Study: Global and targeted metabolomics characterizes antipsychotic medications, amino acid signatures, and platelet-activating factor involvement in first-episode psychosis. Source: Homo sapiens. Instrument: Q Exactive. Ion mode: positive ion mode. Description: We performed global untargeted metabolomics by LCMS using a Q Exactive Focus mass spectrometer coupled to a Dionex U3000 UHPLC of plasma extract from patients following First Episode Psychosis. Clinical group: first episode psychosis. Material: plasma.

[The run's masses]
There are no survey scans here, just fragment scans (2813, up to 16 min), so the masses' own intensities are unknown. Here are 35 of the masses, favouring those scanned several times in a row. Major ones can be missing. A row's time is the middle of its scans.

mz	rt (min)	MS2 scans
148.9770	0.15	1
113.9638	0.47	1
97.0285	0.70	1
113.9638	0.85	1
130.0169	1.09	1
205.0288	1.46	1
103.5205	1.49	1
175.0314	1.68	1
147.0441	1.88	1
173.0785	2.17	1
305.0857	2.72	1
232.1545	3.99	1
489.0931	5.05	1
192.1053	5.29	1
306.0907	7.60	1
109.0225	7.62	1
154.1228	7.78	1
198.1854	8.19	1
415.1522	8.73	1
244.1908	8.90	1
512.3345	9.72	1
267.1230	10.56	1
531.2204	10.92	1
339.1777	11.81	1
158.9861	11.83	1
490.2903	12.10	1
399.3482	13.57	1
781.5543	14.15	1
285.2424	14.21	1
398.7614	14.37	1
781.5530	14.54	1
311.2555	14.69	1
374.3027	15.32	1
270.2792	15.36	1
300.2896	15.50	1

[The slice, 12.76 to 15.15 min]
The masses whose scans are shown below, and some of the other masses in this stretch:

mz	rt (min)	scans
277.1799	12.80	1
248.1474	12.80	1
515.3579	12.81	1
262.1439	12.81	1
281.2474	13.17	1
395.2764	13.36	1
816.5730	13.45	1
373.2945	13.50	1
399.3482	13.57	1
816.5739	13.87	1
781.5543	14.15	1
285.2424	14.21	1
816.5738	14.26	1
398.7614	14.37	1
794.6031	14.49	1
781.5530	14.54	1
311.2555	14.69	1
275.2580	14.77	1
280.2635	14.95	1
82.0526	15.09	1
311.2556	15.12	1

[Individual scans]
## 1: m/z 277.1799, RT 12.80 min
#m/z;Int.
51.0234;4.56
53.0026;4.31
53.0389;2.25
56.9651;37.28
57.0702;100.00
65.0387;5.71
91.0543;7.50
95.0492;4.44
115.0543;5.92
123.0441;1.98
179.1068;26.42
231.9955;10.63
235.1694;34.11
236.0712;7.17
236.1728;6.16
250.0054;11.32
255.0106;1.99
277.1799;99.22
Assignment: Likely formula C17H24O3 ([M+H]+, ion C17H25O3+).
Annotated peaks:
  277.1799 C17H25O3+ precursor
  235.1694 C15H23O2+ (C2H2O lost)
  179.1068 C11H15O2+ (C6H10O lost)
  115.0543 C9H7+ (C8H18O3 lost)
  95.0492 C6H7O+ (C11H18O2 lost)
  91.0543 C7H7+ (C10H18O3 lost)
  65.0387 C5H5+
  57.0702 C4H9+
  53.0026 C3HO+
  51.0234 C4H3+
Chance of each structure for C17H24O3 [M+H]+:
  (2,6-ditert-butyl-4-formylphenyl) acetate, CC(=O)Oc1c(C(C)(C)C)cc(C=O)cc1C(C)(C)C, p=0.22
  1-(3,5-ditert-butyl-4-hydroxyphenyl)propane-1,2-dione, CC(=O)C(=O)c1cc(C(C)(C)C)c(O)c(C(C)(C)C)c1, p=0.07
  6,8-ditert-butyl-2-hydroxy-2,3-dihydrochromen-4-one, CC(C)(C)c1cc2c(c(C(C)(C)C)c1)OC(O)CC2=O, p=0.03
  (2,4-ditert-butyl-6-formylphenyl) acetate, CC(=O)Oc1c(C=O)cc(C(C)(C)C)cc1C(C)(C)C, p=0.03
  something else, p=0.65

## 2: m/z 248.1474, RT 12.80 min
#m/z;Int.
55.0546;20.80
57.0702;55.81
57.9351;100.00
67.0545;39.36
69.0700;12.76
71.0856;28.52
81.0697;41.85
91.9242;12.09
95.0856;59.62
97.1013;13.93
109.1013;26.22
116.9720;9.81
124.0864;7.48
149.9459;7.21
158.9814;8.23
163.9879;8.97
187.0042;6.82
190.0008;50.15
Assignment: Low-mass fragments fit 124.0864 C6H10N3+, 109.1013 C8H13+, 97.1013 C7H13+, 95.0856 C7H11+, 81.0697 C6H9+, 71.0856 C5H11+, 69.0700 C5H9+, 67.0545 C5H7+, 57.0702 C4H9+, 55.0546 C4H7+.

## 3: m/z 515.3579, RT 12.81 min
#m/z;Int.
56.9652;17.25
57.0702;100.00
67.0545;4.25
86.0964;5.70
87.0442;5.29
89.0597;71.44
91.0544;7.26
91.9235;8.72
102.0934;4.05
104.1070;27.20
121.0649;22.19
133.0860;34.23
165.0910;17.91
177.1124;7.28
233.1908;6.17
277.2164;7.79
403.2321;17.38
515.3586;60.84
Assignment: [M+H]+ of C28H50O8, probably CC(C)(C)CC(C)(C)c1ccc(OCCOCCOCCOCCOCCOCCOCCO)cc1.
Annotated peaks:
  515.3586 C28H51O8+ precursor
  403.2321 C20H35O8+ (*c1ccc(OCCOCCOCCOCCOCCOCCOCCO)cc1)
  277.2164 C18H29O2+ (*CCOCCOc1ccc(C(C)(C)CC(C)(C)C)cc1)
  233.1908 C16H25O+ (*CCOc1ccc(C(C)(C)CC(C)(C)C)cc1)
  165.0910 C10H13O2+
  121.0649 C8H9O+
  91.0544 C7H7+
  87.0442 C4H7O2+
  67.0545 C5H7+
  57.0702 C4H9+ (*C(C)(C)C)
Chance of each structure for C28H50O8 [M+H]+:
  CC(C)(C)CC(C)(C)c1ccc(OCCOCCOCCOCCOCCOCCOCCO)cc1, p=0.73
  something else, p=0.27

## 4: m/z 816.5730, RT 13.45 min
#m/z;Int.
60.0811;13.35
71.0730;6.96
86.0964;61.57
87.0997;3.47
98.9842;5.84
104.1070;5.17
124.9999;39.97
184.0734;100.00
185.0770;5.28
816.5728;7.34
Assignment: Best ion formula, uncertain: C44H83NO10P+.
Annotated peaks:
  816.5728 C44H83NO10P+ precursor
  184.0734 C5H15NO4P+
  124.9999 C2H6O4P+
  104.1070 C5H14NO+
  98.9842 H4O4P+
  86.0964 C5H12N+
  60.0811 C3H10N+

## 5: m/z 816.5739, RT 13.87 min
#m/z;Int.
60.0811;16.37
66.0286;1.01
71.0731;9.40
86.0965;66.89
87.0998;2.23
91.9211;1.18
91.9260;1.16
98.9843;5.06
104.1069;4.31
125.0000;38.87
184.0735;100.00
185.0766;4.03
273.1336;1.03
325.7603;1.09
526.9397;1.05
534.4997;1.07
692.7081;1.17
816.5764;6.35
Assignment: Best ion formula, uncertain: C44H83NO10P+. Likely class: Glycerophospholipids.
Annotated peaks:
  816.5764 C44H83NO10P+ precursor
  184.0735 C5H15NO4P+
  125.0000 C2H6O4P+
  104.1069 C5H14NO+
  98.9843 H4O4P+
  86.0965 C5H12N+
  60.0811 C3H10N+

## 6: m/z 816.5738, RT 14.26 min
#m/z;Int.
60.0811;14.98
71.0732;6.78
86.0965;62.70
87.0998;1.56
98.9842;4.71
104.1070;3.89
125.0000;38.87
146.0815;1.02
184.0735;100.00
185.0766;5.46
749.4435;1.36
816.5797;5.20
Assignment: Best ion formula, uncertain: C44H83NO10P+. Likely class: Glycerophospholipids.
Annotated peaks:
  816.5797 C44H83NO10P+ precursor
  184.0735 C5H15NO4P+
  125.0000 C2H6O4P+
  98.9842 H4O4P+
  86.0965 C5H12N+
  60.0811 C3H10N+

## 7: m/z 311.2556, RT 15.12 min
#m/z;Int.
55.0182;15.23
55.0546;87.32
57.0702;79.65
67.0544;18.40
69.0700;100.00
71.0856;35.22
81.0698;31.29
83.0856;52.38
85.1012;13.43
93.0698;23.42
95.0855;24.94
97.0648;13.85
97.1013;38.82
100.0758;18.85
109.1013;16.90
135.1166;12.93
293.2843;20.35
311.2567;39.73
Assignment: Low-mass fragments fit 109.1013 C8H13+, 100.0758 C5H10NO+, 97.1013 C7H13+, 97.0648 C6H9O+, 95.0855 C7H11+, 93.0698 C7H9+, 85.1012 C6H13+, 83.0856 C6H11+, 81.0698 C6H9+, 71.0856 C5H11+, 69.0700 C5H9+, 67.0544 C5H7+, 57.0702 C4H9+, 55.0546 C4H7+, 55.0182 C3H3O+.

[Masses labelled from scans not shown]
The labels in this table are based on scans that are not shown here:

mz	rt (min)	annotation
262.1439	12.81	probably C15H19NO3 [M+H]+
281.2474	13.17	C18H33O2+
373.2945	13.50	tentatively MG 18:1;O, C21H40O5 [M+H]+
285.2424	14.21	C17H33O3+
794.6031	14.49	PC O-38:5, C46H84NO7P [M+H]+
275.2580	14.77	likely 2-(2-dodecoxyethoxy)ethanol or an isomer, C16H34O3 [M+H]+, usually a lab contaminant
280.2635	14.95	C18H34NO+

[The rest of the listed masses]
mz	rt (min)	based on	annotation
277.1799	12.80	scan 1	probably C17H24O3 [M+H]+
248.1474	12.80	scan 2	unassigned
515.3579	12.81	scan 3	likely CC(C)(C)CC(C)(C)c1ccc(OCCOCCOCCOCCOCCOCCOCCO)cc1, C28H50O8 [M+H]+, usually a lab contaminant
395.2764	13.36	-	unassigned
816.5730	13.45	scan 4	tentatively C44H83NO10P+
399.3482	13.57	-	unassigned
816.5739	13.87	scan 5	tentatively C44H83NO10P+
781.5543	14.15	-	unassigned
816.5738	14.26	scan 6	tentatively C44H83NO10P+
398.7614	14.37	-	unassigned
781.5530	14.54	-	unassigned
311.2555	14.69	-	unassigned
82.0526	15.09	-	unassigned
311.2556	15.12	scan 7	unassigned